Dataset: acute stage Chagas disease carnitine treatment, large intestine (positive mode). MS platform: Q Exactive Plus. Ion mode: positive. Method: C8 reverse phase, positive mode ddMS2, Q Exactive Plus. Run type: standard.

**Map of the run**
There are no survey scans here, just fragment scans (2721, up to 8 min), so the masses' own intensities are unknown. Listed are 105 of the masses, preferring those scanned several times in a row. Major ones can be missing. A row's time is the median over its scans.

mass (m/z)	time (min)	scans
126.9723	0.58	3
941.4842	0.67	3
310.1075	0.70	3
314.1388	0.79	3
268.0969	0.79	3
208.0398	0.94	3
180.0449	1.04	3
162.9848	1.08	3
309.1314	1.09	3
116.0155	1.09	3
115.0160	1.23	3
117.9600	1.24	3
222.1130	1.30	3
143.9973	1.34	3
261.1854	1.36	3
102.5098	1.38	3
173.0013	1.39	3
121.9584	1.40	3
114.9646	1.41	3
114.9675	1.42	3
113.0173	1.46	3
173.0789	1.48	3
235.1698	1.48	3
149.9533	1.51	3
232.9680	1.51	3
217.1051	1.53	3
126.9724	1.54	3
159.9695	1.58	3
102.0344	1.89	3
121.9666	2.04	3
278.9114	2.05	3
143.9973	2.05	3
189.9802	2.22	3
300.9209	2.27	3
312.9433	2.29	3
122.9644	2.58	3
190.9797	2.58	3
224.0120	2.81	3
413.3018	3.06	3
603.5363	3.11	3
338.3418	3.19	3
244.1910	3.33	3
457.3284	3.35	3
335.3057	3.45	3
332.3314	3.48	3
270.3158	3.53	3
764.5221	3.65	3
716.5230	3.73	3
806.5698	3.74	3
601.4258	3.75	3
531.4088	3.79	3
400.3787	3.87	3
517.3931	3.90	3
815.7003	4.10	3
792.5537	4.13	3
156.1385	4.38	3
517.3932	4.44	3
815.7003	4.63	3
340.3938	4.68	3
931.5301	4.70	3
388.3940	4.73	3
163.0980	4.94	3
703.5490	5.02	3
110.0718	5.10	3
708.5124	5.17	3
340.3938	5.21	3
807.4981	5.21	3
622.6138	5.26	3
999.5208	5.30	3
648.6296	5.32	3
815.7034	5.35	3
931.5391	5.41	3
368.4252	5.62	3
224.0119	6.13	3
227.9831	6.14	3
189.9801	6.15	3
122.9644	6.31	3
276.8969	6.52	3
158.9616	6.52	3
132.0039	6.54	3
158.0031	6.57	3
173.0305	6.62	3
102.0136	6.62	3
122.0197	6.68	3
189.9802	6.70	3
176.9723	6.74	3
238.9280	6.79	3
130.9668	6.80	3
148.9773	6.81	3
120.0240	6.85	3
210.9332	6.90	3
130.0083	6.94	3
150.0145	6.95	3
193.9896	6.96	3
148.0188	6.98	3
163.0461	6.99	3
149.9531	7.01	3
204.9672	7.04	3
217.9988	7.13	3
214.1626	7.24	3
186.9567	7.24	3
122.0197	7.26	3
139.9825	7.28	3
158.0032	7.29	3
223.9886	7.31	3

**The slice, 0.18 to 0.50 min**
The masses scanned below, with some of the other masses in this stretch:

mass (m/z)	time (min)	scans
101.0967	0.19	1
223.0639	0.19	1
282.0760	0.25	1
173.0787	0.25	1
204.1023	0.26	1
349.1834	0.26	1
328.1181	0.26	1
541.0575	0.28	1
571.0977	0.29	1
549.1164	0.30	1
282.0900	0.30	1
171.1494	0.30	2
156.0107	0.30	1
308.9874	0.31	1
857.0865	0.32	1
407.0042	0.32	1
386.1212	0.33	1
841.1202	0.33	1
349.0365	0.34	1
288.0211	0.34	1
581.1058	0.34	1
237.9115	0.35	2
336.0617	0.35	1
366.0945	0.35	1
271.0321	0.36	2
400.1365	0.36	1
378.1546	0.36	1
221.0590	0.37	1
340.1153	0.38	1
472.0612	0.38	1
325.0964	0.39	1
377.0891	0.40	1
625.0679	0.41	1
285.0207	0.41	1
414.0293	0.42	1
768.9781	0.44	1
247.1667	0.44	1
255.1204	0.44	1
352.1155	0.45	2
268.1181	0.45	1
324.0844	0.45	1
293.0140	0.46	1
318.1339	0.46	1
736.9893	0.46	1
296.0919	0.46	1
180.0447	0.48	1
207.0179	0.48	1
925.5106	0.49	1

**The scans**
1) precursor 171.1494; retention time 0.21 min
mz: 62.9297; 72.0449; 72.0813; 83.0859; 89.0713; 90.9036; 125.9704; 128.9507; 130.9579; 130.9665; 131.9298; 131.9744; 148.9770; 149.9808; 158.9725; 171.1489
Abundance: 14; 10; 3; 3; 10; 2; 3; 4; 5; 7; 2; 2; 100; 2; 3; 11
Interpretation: The ion is C9H19N2O+. This scan alone may not settle the call. Some main peaks are unassigned, so the spectrum may be mixed.

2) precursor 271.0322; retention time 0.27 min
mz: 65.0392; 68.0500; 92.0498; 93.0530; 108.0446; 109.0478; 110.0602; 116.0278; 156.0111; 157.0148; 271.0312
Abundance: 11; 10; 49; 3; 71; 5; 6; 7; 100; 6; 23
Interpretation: Putatively sulfamethizole (C9H10N4O2S2, [M+H]+): Cc1nnc(NS(=O)(=O)c2ccc(N)cc2)s1.
Assigned peaks: 65.0392 = C5H5+ | 92.0498 = C6H6N+ (C3H5N3O2S2 lost) | 108.0446 = C6H6NO+ (C3H5N3OS2 lost) | 110.0602 = C6H8NO+ (C3H3N3OS2 lost) | 116.0278 = C3H6N3S+ (C6H5NO2S lost) | 156.0111 = C6H6NO2S+ (C3H5N3S lost) | 271.0312 = C9H11N4O2S2+ (precursor)

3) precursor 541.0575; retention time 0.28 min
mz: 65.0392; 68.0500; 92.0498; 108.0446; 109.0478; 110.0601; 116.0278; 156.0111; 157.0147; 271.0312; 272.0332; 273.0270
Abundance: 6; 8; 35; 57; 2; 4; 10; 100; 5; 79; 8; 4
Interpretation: The ion at 271.0312 would be the monomer if this is a proton-bound dimer. Small ions: 108.0446 C6H6NO+, 92.0498 C6H6N+, 68.0500 C4H6N+, 65.0392 C5H5+. No confident formula. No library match.

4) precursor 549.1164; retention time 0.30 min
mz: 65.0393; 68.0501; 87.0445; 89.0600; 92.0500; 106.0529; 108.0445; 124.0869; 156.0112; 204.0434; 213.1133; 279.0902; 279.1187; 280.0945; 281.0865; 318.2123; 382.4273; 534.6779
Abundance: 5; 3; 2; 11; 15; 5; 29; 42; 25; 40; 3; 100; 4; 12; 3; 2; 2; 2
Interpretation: Small ions: 124.0869 C6H10N3+, 108.0445 C6H6NO+, 92.0500 C6H6N+, 89.0600 C4H9O2+. No confident formula. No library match.

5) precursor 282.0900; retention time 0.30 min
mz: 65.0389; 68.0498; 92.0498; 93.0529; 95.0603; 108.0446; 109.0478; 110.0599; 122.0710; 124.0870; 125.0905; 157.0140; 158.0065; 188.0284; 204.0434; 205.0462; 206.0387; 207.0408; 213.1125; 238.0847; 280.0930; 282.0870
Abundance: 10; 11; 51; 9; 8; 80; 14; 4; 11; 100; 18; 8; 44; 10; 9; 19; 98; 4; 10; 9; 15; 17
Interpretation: Small ions: 124.0870 C6H10N3+, 122.0710 C6H8N3+, 108.0446 C6H6NO+, 95.0603 C5H7N2+, 92.0498 C6H6N+, 68.0498 C4H6N+, 65.0389 C5H5+. No confident formula. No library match.

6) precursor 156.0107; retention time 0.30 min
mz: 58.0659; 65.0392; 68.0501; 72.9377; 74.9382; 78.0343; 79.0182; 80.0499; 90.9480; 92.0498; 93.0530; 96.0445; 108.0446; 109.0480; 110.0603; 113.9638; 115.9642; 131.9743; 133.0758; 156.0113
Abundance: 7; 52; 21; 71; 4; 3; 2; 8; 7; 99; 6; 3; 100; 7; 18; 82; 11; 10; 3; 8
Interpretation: Ion C6H6NO2S+, likely [M+H]+ of C6H5NO2S; structure open. (p = 0.85).
Assigned peaks: 65.0392 = C5H5+ (CHNO2S lost) | 68.0501 = C4H6N+ (C2O2S lost) | 80.0499 = C5H6N+ (CO2S lost) | 92.0498 = C6H6N+ (O2S lost) | 108.0446 = C6H6NO+ (OS lost) | 113.9638 = C3NO2S+ (C3H6 lost) | 156.0113 = C6H6NO2S+ (precursor)

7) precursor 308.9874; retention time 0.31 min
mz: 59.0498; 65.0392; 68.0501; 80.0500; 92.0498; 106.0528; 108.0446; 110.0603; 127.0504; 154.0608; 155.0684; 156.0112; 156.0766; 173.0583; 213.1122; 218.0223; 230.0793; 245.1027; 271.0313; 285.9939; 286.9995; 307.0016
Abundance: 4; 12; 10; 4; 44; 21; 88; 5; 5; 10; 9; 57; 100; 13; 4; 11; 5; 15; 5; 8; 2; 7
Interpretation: Appears at about the same time as scan 2, and together they fit one molecule, C9H10N4O2S2, as [M+H]+ there and [M+K]+ here. That would make the ion C9H10KN4O2S2+.
Assigned peaks: 59.0498 = C3H7O+ | 65.0392 = C5H5+ | 68.0501 = C4H6N+ | 92.0498 = C6H6N+ | 106.0528 = C6H6N2+• | 108.0446 = C6H6NO+ | 110.0603 = C6H8NO+ (C3H2KN3OS2 lost) | 127.0504 = C5H7N2O2+ (C4H3KN2S2 lost) | 154.0608 = C6H8N3O2+ (C3H2KNS2 lost) | 156.0112 = C6H6NO2S+ (C3H4KN3S lost) | 173.0583 = C9H7N3O+•

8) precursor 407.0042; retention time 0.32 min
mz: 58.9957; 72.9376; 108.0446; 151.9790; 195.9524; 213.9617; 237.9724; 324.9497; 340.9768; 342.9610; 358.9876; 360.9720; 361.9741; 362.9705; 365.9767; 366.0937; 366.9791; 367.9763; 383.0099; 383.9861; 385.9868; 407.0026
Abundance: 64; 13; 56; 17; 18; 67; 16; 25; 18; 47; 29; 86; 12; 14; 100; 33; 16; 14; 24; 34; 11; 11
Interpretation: Likely inorganic or metal-containing ion. (p = 0.80)

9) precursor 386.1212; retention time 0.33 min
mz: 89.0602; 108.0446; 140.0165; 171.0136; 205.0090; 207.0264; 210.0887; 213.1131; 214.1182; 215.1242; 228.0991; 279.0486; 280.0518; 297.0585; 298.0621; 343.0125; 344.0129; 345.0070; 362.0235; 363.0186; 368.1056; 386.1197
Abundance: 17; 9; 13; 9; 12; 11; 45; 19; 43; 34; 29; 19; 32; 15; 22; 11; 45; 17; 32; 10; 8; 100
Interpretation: Mass differences fit C6H8O6 to 210.0887. Small ions: 108.0446 C6H6NO+, 89.0602 C4H9O2+. Possible markers: 89.0602 (polyethylene glycol unit). No confident formula. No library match.

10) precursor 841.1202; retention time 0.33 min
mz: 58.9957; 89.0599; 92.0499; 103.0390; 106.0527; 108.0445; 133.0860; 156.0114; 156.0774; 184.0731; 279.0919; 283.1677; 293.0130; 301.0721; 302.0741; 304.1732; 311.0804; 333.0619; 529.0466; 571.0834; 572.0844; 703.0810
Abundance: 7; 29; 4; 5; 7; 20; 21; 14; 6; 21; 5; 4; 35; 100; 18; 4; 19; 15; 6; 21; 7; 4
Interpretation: Small ions: 108.0445 C6H6NO+, 89.0599 C4H9O2+. Possible markers: 89.0599 (polyethylene glycol unit). No confident formula. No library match.

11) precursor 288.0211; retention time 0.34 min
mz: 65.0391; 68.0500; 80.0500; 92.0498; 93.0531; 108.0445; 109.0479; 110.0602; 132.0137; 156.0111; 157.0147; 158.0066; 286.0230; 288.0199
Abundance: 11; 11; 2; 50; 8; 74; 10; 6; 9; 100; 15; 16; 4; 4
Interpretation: Tentatively Cc1onc(NS(=O)(=O)c2ccc(N)cc2)c1Cl or a related isomer (C10H10ClN3O3S, [M+H]+). (p = 0.52).
Ranked candidates for C10H10ClN3O3S [M+H]+: Cc1onc(NS(=O)(=O)c2ccc(N)cc2)c1Cl 0.39 | not listed 0.61
Assigned peaks: 65.0391 = C5H5+ | 68.0500 = C4H6N+ | 92.0498 = C6H6N+ (C4H5ClN2O3S lost) | 108.0445 = C6H6NO+ (C4H5ClN2O2S lost) | 110.0602 = C6H8NO+ (C4H3ClN2O2S lost) | 156.0111 = C6H6NO2S+ (C4H5ClN2O lost) | 288.0199 = C10H11ClN3O3S+ (precursor)

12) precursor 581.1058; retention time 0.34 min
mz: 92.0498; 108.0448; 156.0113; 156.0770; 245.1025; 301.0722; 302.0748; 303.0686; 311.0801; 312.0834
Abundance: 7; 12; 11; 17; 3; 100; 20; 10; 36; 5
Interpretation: Small ions: 156.0770 C6H10N3O2+, 108.0448 C6H6NO+, 92.0498 C6H6N+. No confident formula. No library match.

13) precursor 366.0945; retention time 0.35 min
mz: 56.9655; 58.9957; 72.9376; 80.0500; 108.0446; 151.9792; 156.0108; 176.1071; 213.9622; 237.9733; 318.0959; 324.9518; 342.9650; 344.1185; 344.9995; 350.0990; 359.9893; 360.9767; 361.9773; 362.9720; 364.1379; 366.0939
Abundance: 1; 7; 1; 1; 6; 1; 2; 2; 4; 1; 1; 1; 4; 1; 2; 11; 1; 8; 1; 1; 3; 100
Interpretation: Small ions: 108.0446 C6H6NO+, 80.0500 C5H6N+. No confident formula. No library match.

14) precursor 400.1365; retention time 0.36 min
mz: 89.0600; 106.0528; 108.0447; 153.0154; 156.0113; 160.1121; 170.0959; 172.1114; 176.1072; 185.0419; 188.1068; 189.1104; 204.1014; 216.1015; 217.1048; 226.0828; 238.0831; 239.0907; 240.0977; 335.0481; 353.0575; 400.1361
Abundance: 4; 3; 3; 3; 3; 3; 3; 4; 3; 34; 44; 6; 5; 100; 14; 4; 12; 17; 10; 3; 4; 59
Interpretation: Ion C19H23NNaO7+, likely [M+Na]+ of C19H23NO7; structure open. (p = 0.83).
Assigned peaks: 89.0600 = C4H9O2+ | 185.0419 = C6H10NaO5+ | 188.1068 = C12H14NO+ | 204.1014 = C12H14NO2+ (C7H9NaO5 lost) | 216.1015 = C13H14NO2+ (C6H9NaO5 lost) | 238.0831 = C12H14O5+• | 400.1361 = C19H23NNaO7+ (precursor)

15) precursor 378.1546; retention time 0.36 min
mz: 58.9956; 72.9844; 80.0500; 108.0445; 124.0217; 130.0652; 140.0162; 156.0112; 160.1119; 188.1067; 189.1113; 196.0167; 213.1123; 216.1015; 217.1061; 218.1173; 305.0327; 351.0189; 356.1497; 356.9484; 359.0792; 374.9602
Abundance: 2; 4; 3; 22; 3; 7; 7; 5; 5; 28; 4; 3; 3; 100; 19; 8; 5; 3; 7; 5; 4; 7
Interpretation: Comes out with scan 14, and the two masses fit one molecule, C19H23NO7, as [M+Na]+ there and [M+H]+ here. The ion is then C19H24NO7+.
Assigned peaks: 108.0445 = C6H6NO+ | 130.0652 = C9H8N+ | 160.1119 = C11H14N+ | 188.1067 = C12H14NO+ (C7H10O6 lost) | 216.1015 = C13H14NO2+ (C6H10O5 lost) | 218.1173 = C13H16NO2+ (C6H8O5 lost)

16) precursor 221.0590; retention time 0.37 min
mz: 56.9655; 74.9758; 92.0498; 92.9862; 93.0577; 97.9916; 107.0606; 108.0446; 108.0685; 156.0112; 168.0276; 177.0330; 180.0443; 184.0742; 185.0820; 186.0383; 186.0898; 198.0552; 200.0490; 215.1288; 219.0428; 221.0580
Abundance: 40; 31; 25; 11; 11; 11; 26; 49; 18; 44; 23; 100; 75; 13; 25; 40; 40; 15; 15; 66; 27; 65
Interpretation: Mass differences fit HCl to 185.0820. Small ions: 107.0606 C6H7N2+, 92.0498 C6H6N+. No confident formula. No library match.

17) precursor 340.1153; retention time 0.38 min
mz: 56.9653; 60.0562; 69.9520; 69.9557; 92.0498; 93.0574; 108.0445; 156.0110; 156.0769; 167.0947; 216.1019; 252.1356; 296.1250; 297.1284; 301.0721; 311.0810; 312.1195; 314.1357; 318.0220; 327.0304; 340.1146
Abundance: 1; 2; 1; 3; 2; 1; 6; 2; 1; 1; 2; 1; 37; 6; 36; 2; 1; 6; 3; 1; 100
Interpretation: Tentative composition C17H19NNaO5+. Another ion of the same compound would help confirm this.

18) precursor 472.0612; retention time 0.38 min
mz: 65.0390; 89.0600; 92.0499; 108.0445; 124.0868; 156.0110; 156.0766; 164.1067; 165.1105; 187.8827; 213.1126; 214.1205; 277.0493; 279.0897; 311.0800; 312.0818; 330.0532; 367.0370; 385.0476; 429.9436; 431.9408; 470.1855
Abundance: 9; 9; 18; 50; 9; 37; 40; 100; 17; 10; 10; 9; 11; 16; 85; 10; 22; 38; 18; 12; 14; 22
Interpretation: Ion C19H17F3N3O4S2+, likely [M+H]+ of C19H16F3N3O4S2; structure open. (p = 0.75). Likely class: Benzene and substituted derivatives.
Ranked candidates for C19H16F3N3O4S2 [M+H]+: 2,4-bis[(4-aminophenyl)sulfonyl]-5-(trifluoromethyl)aniline, Nc1ccc(S(=O)(=O)c2cc(S(=O)(=O)c3ccc(N)cc3)c(C(F)(F)F)cc2N)cc1 0.38 | not listed 0.62
Assigned peaks: 108.0445 = C6H6NO+ | 124.0868 = C6H10N3+ | 156.0766 = C6H10N3O2+ | 164.1067 = C10H14NO+ | 279.0897 = C15H15F2NS+• | 311.0800 = C18H10F3N2+

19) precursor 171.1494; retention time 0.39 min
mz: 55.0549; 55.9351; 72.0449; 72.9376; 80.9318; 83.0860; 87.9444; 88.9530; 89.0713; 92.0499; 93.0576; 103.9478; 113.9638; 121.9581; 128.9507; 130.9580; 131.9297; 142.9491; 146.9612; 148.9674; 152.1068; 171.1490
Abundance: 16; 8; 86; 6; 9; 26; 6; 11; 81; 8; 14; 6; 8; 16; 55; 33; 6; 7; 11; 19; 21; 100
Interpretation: Ion C9H19N2O+, likely [M+H]+ of C9H18N2O; structure open. (p = 0.94).
Assigned peaks: 55.0549 = C4H7+ (C5H12N2O lost) | 72.0449 = C3H6NO+ (C6H13N lost) | 83.0860 = C6H11+ (C3H8N2O lost) | 89.0713 = C3H9N2O+ (C6H10 lost) | 92.0499 = C6H6N+ | 93.0576 = C6H7N+• | 171.1490 = C9H19N2O+ (precursor)

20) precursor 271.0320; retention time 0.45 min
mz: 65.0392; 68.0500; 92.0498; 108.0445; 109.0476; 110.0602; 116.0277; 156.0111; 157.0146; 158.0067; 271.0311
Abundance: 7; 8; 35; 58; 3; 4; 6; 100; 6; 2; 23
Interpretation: sulfamethizole, C9H10N4O2S2, [M+H]+, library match (level 2). SMILES n1nc(NS(=O)(=O)c2ccc(N)cc2)sc1C.
Assigned peaks: 65.0392 = C5H5+ | 92.0498 = C6H6N+ (C3H5N3O2S2 lost) | 108.0445 = C6H6NO+ (C3H5N3OS2 lost) | 110.0602 = C6H8NO+ (C3H3N3OS2 lost) | 116.0277 = C3H6N3S+ (C6H5NO2S lost) | 156.0111 = C6H6NO2S+ (C3H5N3S lost) | 271.0311 = C9H11N4O2S2+ (precursor)

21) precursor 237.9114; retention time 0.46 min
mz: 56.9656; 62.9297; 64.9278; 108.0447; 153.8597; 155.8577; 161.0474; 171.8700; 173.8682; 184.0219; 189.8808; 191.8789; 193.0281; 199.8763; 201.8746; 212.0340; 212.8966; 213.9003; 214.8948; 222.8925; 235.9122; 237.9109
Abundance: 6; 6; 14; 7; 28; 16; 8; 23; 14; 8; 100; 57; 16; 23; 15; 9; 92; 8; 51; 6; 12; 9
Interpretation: Likely inorganic or metal-containing ion. (p = 0.80)

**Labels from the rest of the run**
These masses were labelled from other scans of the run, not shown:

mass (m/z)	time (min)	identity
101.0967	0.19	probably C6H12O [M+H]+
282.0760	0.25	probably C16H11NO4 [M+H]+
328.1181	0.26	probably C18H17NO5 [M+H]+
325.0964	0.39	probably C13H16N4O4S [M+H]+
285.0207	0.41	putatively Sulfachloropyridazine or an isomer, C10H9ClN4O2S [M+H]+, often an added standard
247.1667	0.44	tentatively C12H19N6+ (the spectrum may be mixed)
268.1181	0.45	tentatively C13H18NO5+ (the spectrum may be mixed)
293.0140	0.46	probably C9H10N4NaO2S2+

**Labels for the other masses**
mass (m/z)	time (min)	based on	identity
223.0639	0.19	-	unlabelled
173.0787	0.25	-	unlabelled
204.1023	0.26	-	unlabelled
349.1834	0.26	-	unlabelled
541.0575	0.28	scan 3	unlabelled
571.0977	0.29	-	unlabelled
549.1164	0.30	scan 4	unlabelled
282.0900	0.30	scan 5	unlabelled
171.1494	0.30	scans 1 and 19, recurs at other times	probably C9H18N2O [M+H]+ (perhaps background, or a peak's tail)
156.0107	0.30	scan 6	probably C6H5NO2S [M+H]+
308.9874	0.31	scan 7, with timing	probably [M+K]+ of the molecule that gives 271.0321 (putatively sulfamethizole), often an added standard
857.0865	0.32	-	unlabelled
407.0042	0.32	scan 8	probably an inorganic or metal-containing ion
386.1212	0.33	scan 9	unlabelled
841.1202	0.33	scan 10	unlabelled
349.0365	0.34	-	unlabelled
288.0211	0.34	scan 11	tentatively Cc1onc(NS(=O)(=O)c2ccc(N)cc2)c1Cl or an isomer, C10H10ClN3O3S [M+H]+, often an added standard
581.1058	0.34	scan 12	unlabelled
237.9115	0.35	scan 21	probably an inorganic or metal-containing ion
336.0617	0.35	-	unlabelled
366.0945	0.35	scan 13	unlabelled
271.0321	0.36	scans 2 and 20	putatively sulfamethizole, C9H10N4O2S2 [M+H]+, often an added standard
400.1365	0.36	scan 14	probably C19H23NO7 [M+Na]+
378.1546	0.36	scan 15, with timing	probably [M+H]+ of the molecule that gives 400.1365 (C19H23NO7)
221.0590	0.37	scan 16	unlabelled
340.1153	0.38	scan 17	tentatively C17H19NNaO5+
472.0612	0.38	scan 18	probably C19H16F3N3O4S2 [M+H]+
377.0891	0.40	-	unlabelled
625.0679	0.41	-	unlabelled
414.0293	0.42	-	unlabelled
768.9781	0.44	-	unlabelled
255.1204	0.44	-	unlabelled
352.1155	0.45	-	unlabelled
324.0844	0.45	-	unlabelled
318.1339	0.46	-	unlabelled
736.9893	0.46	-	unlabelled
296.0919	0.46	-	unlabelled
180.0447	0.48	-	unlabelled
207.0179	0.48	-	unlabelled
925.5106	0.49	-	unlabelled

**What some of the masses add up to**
- At 0.36 min, 2 masses probably come from one molecule, putatively sulfamethizole (C9H10N4O2S2), often an added standard: 271.0321 [M+H]+ and 308.9874 [M+K]+.
- At 0.36 min, 2 masses probably come from one molecule, C19H23NO7: 400.1365 [M+Na]+ and 378.1546 [M+H]+.